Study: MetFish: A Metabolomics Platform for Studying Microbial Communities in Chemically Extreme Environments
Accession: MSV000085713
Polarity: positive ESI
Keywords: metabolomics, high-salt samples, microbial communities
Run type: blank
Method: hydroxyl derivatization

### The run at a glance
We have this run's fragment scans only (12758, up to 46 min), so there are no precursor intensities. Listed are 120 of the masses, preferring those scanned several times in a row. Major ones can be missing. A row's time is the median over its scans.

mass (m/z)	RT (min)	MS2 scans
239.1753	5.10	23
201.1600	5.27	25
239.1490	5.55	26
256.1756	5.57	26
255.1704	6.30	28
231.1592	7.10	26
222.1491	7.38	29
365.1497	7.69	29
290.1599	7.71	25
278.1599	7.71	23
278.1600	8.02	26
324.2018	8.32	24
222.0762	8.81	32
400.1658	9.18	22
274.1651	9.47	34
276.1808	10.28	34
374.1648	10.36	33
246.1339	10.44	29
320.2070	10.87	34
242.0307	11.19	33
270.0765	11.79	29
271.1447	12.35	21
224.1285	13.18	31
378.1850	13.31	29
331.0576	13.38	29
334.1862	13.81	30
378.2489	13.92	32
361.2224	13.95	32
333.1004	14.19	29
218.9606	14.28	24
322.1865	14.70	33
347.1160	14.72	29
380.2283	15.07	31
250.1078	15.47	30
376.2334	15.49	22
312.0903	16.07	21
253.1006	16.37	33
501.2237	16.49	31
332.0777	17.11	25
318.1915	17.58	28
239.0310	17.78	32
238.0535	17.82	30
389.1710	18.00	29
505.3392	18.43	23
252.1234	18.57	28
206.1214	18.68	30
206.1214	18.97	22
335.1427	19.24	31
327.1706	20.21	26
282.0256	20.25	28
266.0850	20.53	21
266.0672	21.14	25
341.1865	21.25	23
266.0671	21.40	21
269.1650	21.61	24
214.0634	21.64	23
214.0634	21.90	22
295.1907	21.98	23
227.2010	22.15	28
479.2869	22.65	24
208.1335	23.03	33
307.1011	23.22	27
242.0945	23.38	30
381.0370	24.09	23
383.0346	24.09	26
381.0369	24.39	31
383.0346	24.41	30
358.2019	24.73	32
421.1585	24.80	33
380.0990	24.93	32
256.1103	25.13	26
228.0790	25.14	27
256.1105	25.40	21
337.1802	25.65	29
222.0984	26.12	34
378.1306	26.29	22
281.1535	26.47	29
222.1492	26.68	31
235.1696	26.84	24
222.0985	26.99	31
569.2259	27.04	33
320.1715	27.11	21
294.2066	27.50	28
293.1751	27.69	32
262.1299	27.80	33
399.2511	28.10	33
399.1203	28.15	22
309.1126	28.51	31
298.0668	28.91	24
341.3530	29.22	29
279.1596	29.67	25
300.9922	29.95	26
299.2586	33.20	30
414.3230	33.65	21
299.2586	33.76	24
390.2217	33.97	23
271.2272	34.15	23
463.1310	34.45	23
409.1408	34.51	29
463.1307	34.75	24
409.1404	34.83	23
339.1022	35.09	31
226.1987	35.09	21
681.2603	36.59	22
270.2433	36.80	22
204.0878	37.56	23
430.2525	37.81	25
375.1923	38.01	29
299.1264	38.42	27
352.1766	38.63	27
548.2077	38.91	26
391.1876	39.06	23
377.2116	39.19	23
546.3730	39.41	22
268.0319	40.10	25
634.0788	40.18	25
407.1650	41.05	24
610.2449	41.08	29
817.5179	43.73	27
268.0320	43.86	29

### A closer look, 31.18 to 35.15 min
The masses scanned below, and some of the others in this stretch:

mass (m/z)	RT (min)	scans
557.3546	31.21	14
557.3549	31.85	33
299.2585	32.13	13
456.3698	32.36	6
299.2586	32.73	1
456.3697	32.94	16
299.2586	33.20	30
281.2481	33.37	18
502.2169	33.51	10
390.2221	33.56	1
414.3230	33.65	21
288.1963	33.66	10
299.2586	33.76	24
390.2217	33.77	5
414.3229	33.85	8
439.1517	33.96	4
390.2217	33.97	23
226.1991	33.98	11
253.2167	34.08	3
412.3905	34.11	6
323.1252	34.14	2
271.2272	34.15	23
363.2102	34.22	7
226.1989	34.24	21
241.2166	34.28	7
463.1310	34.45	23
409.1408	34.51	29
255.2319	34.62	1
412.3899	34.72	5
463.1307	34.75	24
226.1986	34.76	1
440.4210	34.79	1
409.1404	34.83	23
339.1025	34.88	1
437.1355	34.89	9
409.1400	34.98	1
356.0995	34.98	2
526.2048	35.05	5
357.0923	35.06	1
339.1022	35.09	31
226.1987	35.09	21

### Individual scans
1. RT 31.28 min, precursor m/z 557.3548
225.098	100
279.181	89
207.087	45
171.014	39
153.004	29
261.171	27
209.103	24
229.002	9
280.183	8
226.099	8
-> The ion at 279.181 would be the monomer if this is a proton-bound dimer. Formula candidates: C27H49N4O8+ 0.11.

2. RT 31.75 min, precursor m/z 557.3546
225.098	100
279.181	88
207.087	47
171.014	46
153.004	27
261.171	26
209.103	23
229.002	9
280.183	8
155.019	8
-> The ion at 279.181 would be the monomer if this is a proton-bound dimer. Formula candidates: C27H49N4O8+ 0.11.

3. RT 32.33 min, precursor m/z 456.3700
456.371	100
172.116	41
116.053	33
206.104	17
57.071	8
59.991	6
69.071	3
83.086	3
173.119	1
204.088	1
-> Tentative composition C27H54NS2+. Confidence 0.66.
Peak assignments:
m/z 57.071 C4H9+
m/z 59.991 CH2NS+
m/z 69.071 C5H9+
m/z 83.086 C6H11+
m/z 116.053 C5H10NS+
m/z 172.116 C9H18NS+
m/z 206.104 C9H20NS2+
m/z 456.371 C27H54NS2+ precursor
Structure candidates for C27H53NS2 [M+H]+, most likely first:
CCCCCCCCC=CCCCCCCCCSC(=S)N(CCCC)CCCC (in silico) 0.15
none of these 0.85

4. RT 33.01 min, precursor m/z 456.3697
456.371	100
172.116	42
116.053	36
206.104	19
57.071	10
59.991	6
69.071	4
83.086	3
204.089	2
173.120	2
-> Tentative composition C27H54NS2+. Confidence 0.66.
Peak assignments:
m/z 57.071 C4H9+
m/z 59.991 CH2NS+
m/z 69.071 C5H9+
m/z 83.086 C6H11+
m/z 116.053 C5H10NS+
m/z 172.116 C9H18NS+
m/z 204.089 C9H18NS2+
m/z 206.104 C9H20NS2+
m/z 456.371 C27H54NS2+ precursor
Structure candidates for C27H53NS2 [M+H]+, most likely first:
CCCCCCCCC=CCCCCCCCCSC(=S)N(CCCC)CCCC (in silico) 0.15
none of these 0.85

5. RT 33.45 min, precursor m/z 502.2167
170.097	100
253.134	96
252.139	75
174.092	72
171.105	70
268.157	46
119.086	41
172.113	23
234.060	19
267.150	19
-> Tentative composition C29H32N3O3S+. Confidence 0.88.
Peak assignments:
m/z 119.086 C9H11+
m/z 170.097 C12H12N+
m/z 171.105 C12H13N+•
m/z 172.113 C12H14N+
m/z 174.092 C11H12NO+
m/z 234.060 C12H12NO2S+
m/z 253.134 C16H17N2O+
m/z 267.150 C17H19N2O+

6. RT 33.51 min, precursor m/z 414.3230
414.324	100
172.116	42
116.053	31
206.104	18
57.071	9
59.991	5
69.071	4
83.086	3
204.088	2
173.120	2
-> Low-mass fragments fit 83.086 C6H11+, 69.071 C5H9+, 57.071 C4H9+. Formula candidates: C24H48NS2+ 0.22.

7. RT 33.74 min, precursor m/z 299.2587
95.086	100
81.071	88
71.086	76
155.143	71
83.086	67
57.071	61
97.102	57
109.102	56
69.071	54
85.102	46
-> The ion is C18H35O3+. Confidence 1.00.
Peak assignments:
m/z 57.071 C4H9+
m/z 69.071 C5H9+
m/z 71.086 C5H11+
m/z 81.071 C6H9+
m/z 83.086 C6H11+
m/z 85.102 C6H13+
m/z 95.086 C7H11+
m/z 97.102 C7H13+
m/z 109.102 C8H13+
m/z 155.143 C10H19O+

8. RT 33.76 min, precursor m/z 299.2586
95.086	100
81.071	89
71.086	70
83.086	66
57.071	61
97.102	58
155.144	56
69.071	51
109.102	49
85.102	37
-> The ion is C18H35O3+. Confidence 1.00.
Peak assignments:
m/z 57.071 C4H9+
m/z 69.071 C5H9+
m/z 71.086 C5H11+
m/z 81.071 C6H9+
m/z 83.086 C6H11+
m/z 85.102 C6H13+
m/z 95.086 C7H11+
m/z 97.102 C7H13+
m/z 109.102 C8H13+
m/z 155.144 C10H19O+

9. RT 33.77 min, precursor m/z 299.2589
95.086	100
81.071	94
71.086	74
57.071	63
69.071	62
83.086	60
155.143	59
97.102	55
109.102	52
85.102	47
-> The ion is C18H35O3+. Confidence 1.00.
Peak assignments:
m/z 57.071 C4H9+
m/z 69.071 C5H9+
m/z 71.086 C5H11+
m/z 81.071 C6H9+
m/z 83.086 C6H11+
m/z 85.102 C6H13+
m/z 95.086 C7H11+
m/z 97.102 C7H13+
m/z 109.102 C8H13+
m/z 155.143 C10H19O+

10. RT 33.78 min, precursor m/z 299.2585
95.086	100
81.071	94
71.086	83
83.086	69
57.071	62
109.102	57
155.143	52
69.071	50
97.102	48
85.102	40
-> C18H35O3+; most likely C18H34O3 as [M+H]+. No structure assigned. Confidence 0.84. Likely class: Fatty Acyls.
Peak assignments:
m/z 57.071 C4H9+
m/z 69.071 C5H9+
m/z 71.086 C5H11+
m/z 81.071 C6H9+
m/z 83.086 C6H11+
m/z 85.102 C6H13+
m/z 95.086 C7H11+
m/z 97.102 C7H13+
m/z 109.102 C8H13+
m/z 155.143 C10H19O+
Structure candidates for C18H34O3 [M+H]+, most likely first:
9-Oxooctadecanoic acid, CCCCCCCCCC(=O)CCCCCCCC(=O)O 0.46
10-Oxooctadecanoic acid, CCCCCCCCC(=O)CCCCCCCCC(=O)O 0.05
FA 18:1+1O, CCCCCCCCC1OC1CCCCCCCC(=O)O 0.04
none of these 0.45

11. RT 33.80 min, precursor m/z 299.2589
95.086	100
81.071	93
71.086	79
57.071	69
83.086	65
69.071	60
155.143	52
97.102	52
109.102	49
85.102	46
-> C18H35O3+; most likely C18H34O3 as [M+H]+. No structure assigned. Confidence 0.84.
Peak assignments:
m/z 57.071 C4H9+
m/z 69.071 C5H9+
m/z 71.086 C5H11+
m/z 81.071 C6H9+
m/z 83.086 C6H11+
m/z 85.102 C6H13+
m/z 95.086 C7H11+
m/z 97.102 C7H13+
m/z 109.102 C8H13+
m/z 155.143 C10H19O+
Structure candidates for C18H34O3 [M+H]+, most likely first:
9-Oxooctadecanoic acid, CCCCCCCCCC(=O)CCCCCCCC(=O)O 0.46
10-Oxooctadecanoic acid, CCCCCCCCC(=O)CCCCCCCCC(=O)O 0.05
FA 18:1+1O, CCCCCCCCC1OC1CCCCCCCC(=O)O 0.04
none of these 0.45

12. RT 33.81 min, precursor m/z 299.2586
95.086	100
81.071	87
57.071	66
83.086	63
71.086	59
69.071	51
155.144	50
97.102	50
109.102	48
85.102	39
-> The ion is C18H35O3+. Confidence 1.00.
Peak assignments:
m/z 57.071 C4H9+
m/z 69.071 C5H9+
m/z 71.086 C5H11+
m/z 81.071 C6H9+
m/z 83.086 C6H11+
m/z 85.102 C6H13+
m/z 95.086 C7H11+
m/z 97.102 C7H13+
m/z 109.102 C8H13+
m/z 155.144 C10H19O+

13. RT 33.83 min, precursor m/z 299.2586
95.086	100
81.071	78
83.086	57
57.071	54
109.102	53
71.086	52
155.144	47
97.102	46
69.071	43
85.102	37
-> The ion is C18H35O3+. Confidence 1.00.
Peak assignments:
m/z 57.071 C4H9+
m/z 69.071 C5H9+
m/z 71.086 C5H11+
m/z 81.071 C6H9+
m/z 83.086 C6H11+
m/z 85.102 C6H13+
m/z 95.086 C7H11+
m/z 97.102 C7H13+
m/z 109.102 C8H13+
m/z 155.144 C10H19O+

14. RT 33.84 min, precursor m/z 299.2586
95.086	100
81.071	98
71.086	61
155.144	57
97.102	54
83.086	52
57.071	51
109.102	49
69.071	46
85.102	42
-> C18H35O3+; most likely C18H34O3 as [M+H]+. No structure assigned. Confidence 0.84.
Peak assignments:
m/z 57.071 C4H9+
m/z 69.071 C5H9+
m/z 71.086 C5H11+
m/z 81.071 C6H9+
m/z 83.086 C6H11+
m/z 85.102 C6H13+
m/z 95.086 C7H11+
m/z 97.102 C7H13+
m/z 109.102 C8H13+
m/z 155.144 C10H19O+
Structure candidates for C18H34O3 [M+H]+, most likely first:
9-Oxooctadecanoic acid, CCCCCCCCCC(=O)CCCCCCCC(=O)O 0.46
10-Oxooctadecanoic acid, CCCCCCCCC(=O)CCCCCCCCC(=O)O 0.05
FA 18:1+1O, CCCCCCCCC1OC1CCCCCCCC(=O)O 0.04
none of these 0.45

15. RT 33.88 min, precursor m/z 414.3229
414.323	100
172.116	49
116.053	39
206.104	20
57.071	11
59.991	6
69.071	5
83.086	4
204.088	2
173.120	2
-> Tentative composition C23H44NO5+. A better scan would help confirm this.

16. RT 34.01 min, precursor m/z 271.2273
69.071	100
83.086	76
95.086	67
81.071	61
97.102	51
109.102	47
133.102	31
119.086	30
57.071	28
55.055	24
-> Tentative composition C16H31O3+. Confidence 0.81.
Peak assignments:
m/z 55.055 C4H7+
m/z 57.071 C4H9+
m/z 69.071 C5H9+
m/z 81.071 C6H9+
m/z 83.086 C6H11+
m/z 95.086 C7H11+
m/z 97.102 C7H13+
m/z 109.102 C8H13+
m/z 119.086 C9H11+
m/z 133.102 C10H13+

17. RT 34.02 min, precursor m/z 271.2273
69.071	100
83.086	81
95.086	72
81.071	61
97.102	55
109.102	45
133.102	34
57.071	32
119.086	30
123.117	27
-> The ion is C16H31O3+. Confidence 1.00.
Peak assignments:
m/z 57.071 C4H9+
m/z 69.071 C5H9+
m/z 81.071 C6H9+
m/z 83.086 C6H11+
m/z 95.086 C7H11+
m/z 97.102 C7H13+
m/z 109.102 C8H13+
m/z 119.086 C9H11+
m/z 123.117 C9H15+
m/z 133.102 C10H13+

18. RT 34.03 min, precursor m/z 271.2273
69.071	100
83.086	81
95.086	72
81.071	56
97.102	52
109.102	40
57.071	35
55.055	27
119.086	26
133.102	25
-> The ion is C16H31O3+. Confidence 1.00.
Peak assignments:
m/z 55.055 C4H7+
m/z 57.071 C4H9+
m/z 69.071 C5H9+
m/z 81.071 C6H9+
m/z 83.086 C6H11+
m/z 95.086 C7H11+
m/z 97.102 C7H13+
m/z 109.102 C8H13+
m/z 119.086 C9H11+
m/z 133.102 C10H13+

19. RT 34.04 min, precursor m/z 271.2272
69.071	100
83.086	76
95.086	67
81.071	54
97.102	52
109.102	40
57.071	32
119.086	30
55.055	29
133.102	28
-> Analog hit: FA 16:1 | [M+H]+ | delta +15.9949 | +O. Formula C16H30O3, [M+H]+. Probably an extra oxygen (hydroxylated or oxidized form); the site is not known. The scaffold is a hypothesis.
Peak assignments:
m/z 55.055 C4H7+
m/z 57.071 C4H9+
m/z 69.071 C5H9+
m/z 81.071 C6H9+
m/z 83.086 C6H11+
m/z 95.086 C7H11+
m/z 97.102 C7H13+
m/z 109.102 C8H13+

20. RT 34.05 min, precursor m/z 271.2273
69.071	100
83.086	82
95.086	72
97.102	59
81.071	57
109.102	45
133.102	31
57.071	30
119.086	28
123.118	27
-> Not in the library, but it fragments like FA 18:2;O offset by -26.0157 = -C2H2. Ion C16H31O3+, neutral C16H30O3. Likely change: C2H2 fewer. Treat the relationship as a lead only.
Peak assignments:
m/z 57.071 C4H9+
m/z 69.071 C5H9+
m/z 81.071 C6H9+
m/z 83.086 C6H11+
m/z 95.086 C7H11+
m/z 97.102 C7H13+
m/z 109.102 C8H13+
m/z 119.086 C9H11+
m/z 123.118 C9H15+
m/z 133.102 C10H13+

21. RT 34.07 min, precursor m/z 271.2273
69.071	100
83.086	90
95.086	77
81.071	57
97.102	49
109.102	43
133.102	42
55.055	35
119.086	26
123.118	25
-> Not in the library, but it fragments like FA 16:1 offset by +15.9949 = +O. Likely C16H30O3, observed as [M+H]+. Reads as an extra oxygen (hydroxylated or oxidized form). Treat the relationship as a lead only.
Peak assignments:
m/z 55.055 C4H7+
m/z 69.071 C5H9+
m/z 81.071 C6H9+
m/z 83.086 C6H11+
m/z 95.086 C7H11+
m/z 97.102 C7H13+
m/z 109.102 C8H13+
m/z 123.118 C9H15+

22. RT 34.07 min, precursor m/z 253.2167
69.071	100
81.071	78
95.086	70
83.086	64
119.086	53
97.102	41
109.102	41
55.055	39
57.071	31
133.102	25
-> Comes out with scan 19, and the two masses fit one molecule, C16H30O3, as [M+H]+ there and [M+H-H2O]+ here. So this ion is probably C16H29O2+.
Peak assignments:
m/z 55.055 C4H7+
m/z 57.071 C4H9+
m/z 69.071 C5H9+
m/z 81.071 C6H9+
m/z 83.086 C6H11+
m/z 95.086 C7H11+
m/z 97.102 C7H13+
m/z 109.102 C8H13+
m/z 119.086 C9H11+
m/z 133.102 C10H13+

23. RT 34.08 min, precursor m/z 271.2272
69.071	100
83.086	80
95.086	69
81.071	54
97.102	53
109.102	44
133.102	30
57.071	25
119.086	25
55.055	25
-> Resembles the [M+H]+ spectrum of FA 16:1 (m/z 255.2319); the precursor differs by +O. That gives C16H30O3 ([M+H]+). Reads as an extra oxygen (hydroxylated or oxidized form). The link is tentative.
Peak assignments:
m/z 55.055 C4H7+
m/z 57.071 C4H9+
m/z 69.071 C5H9+
m/z 81.071 C6H9+
m/z 83.086 C6H11+
m/z 95.086 C7H11+
m/z 97.102 C7H13+
m/z 109.102 C8H13+

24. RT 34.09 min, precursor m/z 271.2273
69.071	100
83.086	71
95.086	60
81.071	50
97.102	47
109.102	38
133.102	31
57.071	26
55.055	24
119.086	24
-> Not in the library, but it fragments like Nephrosteranic acid (CCCCCCCCCCCC1OC(=O)C(C)C1C(=O)O) offset by -27.9949 = -CO. Ion C16H31O3+, neutral C16H30O3. The link is tentative.
Peak assignments:
m/z 55.055 C4H7+
m/z 57.071 C4H9+
m/z 69.071 C5H9+
m/z 81.071 C6H9+
m/z 83.086 C6H11+
m/z 95.086 C7H11+
m/z 97.102 C7H13+
m/z 109.102 C8H13+
m/z 119.086 C9H11+
m/z 133.102 C10H13+

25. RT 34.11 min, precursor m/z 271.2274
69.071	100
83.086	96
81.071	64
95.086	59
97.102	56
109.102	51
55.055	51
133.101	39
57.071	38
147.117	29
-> The ion is C16H31O3+. Confidence 1.00.
Peak assignments:
m/z 55.055 C4H7+
m/z 57.071 C4H9+
m/z 69.071 C5H9+
m/z 81.071 C6H9+
m/z 83.086 C6H11+
m/z 95.086 C7H11+
m/z 97.102 C7H13+
m/z 109.102 C8H13+
m/z 133.101 C10H13+
m/z 147.117 C11H15+

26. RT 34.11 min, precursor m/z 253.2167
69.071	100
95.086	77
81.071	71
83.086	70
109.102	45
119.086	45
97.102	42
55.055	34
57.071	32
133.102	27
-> Comes out with scan 19, and together they fit one molecule, C16H30O3, as [M+H]+ there and [M+H-H2O]+ here. That would make the ion C16H29O2+.
Peak assignments:
m/z 55.055 C4H7+
m/z 57.071 C4H9+
m/z 69.071 C5H9+
m/z 81.071 C6H9+
m/z 83.086 C6H11+
m/z 95.086 C7H11+
m/z 97.102 C7H13+
m/z 109.102 C8H13+
m/z 119.086 C9H11+
m/z 133.102 C10H13+

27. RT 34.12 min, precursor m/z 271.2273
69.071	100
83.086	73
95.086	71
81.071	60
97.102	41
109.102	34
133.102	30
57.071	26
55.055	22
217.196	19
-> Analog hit: FA 16:1 | [M+H]+ | delta +15.9949 | +O. So [M+H]+ of C16H30O3. Reads as an extra oxygen (hydroxylated or oxidized form). The formula is firmer than the structure.
Peak assignments:
m/z 55.055 C4H7+
m/z 57.071 C4H9+
m/z 69.071 C5H9+
m/z 81.071 C6H9+
m/z 83.086 C6H11+
m/z 95.086 C7H11+
m/z 97.102 C7H13+
m/z 109.102 C8H13+

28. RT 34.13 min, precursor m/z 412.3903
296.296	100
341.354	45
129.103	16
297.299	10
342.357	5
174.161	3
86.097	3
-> Tentative composition C24H50N3O2+. Confidence 0.88.
Peak assignments:
m/z 129.103 C6H13N2O+
m/z 296.296 C19H38NO+
m/z 341.354 C21H45N2O+ loss of C3H5NO

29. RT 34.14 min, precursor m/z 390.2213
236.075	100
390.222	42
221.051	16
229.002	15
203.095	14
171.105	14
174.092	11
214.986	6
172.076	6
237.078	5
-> C21H32N3O2S+; most likely C21H31N3O2S as [M+H]+. No structure assigned. Confidence 0.78.
Peak assignments:
m/z 171.105 C12H13N+•
m/z 172.076 C11H10NO+
m/z 174.092 C11H12NO+
m/z 203.095 C12H13NO2+•
m/z 221.051 C11H11NO2S+•
m/z 236.075 C12H14NO2S+
m/z 390.222 C21H32N3O2S+ precursor
Structure candidates for C21H31N3O2S [M+H]+, most likely first:
CCCCCCCCC=NNS(=O)(=O)c1cccc2c(N(C)C)cccc12 (in silico) 0.13
none of these 0.87

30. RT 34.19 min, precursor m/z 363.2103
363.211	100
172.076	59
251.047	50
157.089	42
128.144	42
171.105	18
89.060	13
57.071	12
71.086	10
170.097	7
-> Tentatively N,N-dibutyl-5-(dimethylamino)naphthalene-1-sulfonamide, CCCCN(CCCC)S(=O)(=O)c1cccc2c(N(C)C)cccc12 or a related isomer (C20H30N2O2S, [M+H]+). Confidence 0.52.
Peak assignments:
m/z 57.071 C4H9+
m/z 71.086 C5H11+
m/z 128.144 C8H18N+
m/z 157.089 C11H11N+•
m/z 170.097 C12H12N+
m/z 171.105 C12H13N+•
m/z 172.076 C11H10NO+
m/z 363.211 C20H31N2O2S+ precursor
Structure candidates for C20H30N2O2S [M+H]+, most likely first:
N,N-dibutyl-5-(dimethylamino)naphthalene-1-sulfonamide, CCCCN(CCCC)S(=O)(=O)c1cccc2c(N(C)C)cccc12 0.30
5-(dimethylamino)-N-octylnaphthalene-1-sulfonamide, CCCCCCCCNS(=O)(=O)c1cccc2c(N(C)C)cccc12 0.18
none of these 0.52

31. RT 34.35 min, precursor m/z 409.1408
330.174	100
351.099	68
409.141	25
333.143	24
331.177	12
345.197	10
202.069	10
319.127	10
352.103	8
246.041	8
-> Formula candidates: C23H25N2OS2+ 0.63. The first would be C23H24N2OS2 as [M+H]+. Assuming C23H25N2OS2+: assigned product ions: 351.099 C20H19N2S2+, 345.197 C23H25N2O+, 333.143 C21H21N2S+, 319.127 C20H19N2S+, 246.041 C13H12NS2+, 202.069 C12H12NS+.

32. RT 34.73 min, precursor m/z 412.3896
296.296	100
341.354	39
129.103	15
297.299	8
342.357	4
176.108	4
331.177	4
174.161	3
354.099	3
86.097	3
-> Tentative composition C24H50N3O2+. Confidence 0.88.
Peak assignments:
m/z 129.103 C6H13N2O+
m/z 296.296 C19H38NO+
m/z 341.354 C21H45N2O+ loss of C3H5NO

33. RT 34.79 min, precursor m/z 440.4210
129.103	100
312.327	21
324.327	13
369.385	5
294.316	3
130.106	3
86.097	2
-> Formula candidates: C26H54N3O2+ 0.73. The first would be C26H53N3O2 as [M+H]+. Assuming C26H54N3O2+: peaks explained: 369.385 C23H49N2O+, 324.327 C21H42NO+, 312.327 C20H42NO+, 129.103 C6H13N2O+.

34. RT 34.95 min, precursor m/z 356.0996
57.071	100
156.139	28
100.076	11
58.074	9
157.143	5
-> Low-mass fragments fit 100.076 C5H10NO+, 57.071 C4H9+. Formula candidates: C15H18NO9+ 0.17.

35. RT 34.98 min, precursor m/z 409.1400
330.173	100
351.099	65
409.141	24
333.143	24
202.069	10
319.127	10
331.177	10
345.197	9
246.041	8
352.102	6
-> Formula candidates: C23H25N2OS2+ 0.15.

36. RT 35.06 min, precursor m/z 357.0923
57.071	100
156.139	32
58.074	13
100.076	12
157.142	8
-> Low-mass fragments fit 100.076 C5H10NO+, 57.071 C4H9+.

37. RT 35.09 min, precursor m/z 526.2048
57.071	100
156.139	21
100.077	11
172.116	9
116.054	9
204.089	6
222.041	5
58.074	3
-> Low-mass fragments fit 100.077 C5H10NO+, 57.071 C4H9+.

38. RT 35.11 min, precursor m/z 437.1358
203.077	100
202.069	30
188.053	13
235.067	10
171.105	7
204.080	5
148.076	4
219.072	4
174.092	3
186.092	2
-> C24H25N2O2S2+; most likely C24H24N2O2S2 as [M+H]+. No structure assigned. Confidence 0.78.
Peak assignments:
m/z 188.053 C11H10NS+
m/z 202.069 C12H12NS+
m/z 203.077 C12H13NS+•
Structure candidates for C24H24N2O2S2 [M+H]+, most likely first:
CN(C)c1cccc2c(SS(=O)(=O)c3cccc4c(N(C)C)cccc34)cccc12 (in silico) 0.15
none of these 0.85

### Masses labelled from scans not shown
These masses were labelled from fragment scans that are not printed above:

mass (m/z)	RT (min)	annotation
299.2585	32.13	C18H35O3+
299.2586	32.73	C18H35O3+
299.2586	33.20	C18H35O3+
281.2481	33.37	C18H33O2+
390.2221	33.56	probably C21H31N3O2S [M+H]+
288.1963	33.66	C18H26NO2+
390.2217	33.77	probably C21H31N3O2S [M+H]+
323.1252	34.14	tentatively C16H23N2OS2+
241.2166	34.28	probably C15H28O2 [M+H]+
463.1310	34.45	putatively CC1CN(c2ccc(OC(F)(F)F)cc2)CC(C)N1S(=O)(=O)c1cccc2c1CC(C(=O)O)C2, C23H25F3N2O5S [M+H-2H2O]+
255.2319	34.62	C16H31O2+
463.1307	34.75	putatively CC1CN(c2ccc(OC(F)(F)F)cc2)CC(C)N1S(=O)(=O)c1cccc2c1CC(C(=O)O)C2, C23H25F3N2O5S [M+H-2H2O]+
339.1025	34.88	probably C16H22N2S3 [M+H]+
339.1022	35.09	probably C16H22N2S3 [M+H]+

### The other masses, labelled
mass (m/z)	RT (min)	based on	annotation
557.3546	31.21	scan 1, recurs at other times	unlabelled (perhaps background, or a peak's tail)
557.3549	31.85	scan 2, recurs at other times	unlabelled (perhaps background, or a peak's tail)
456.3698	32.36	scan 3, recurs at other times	tentatively C27H54NS2+ (perhaps background, or a peak's tail)
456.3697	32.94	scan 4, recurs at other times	tentatively C27H54NS2+ (perhaps background, or a peak's tail)
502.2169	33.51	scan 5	tentatively C29H32N3O3S+
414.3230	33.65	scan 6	unlabelled
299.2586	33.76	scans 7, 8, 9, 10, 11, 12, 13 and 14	probably C18H34O3 [M+H]+
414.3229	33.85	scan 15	tentatively C23H44NO5+
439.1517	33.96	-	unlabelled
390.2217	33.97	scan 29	probably C21H31N3O2S [M+H]+
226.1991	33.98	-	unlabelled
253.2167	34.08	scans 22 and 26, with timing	probably [M+H-H2O]+ of the molecule that gives 271.2272 (C16H30O3)
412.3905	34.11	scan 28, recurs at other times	tentatively C24H50N3O2+ (perhaps background, or a peak's tail)
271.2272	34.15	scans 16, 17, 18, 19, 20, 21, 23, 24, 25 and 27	probably C16H30O3 [M+H]+
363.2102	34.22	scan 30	tentatively N,N-dibutyl-5-(dimethylamino)naphthalene-1-sulfonamide or an isomer, C20H30N2O2S [M+H]+
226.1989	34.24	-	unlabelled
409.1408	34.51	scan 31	unlabelled
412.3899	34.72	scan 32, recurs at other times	tentatively C24H50N3O2+ (perhaps background, or a peak's tail)
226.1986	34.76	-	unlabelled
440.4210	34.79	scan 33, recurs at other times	unlabelled (perhaps background, or a peak's tail)
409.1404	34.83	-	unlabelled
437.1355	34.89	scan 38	probably C24H24N2O2S2 [M+H]+
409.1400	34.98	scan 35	unlabelled
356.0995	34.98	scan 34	unlabelled
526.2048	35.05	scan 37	unlabelled
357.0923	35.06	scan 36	unlabelled
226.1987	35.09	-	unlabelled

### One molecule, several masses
- At 34.15 min, 2 masses probably come from one molecule, C16H30O3: 271.2272 [M+H]+ and 253.2167 [M+H-H2O]+.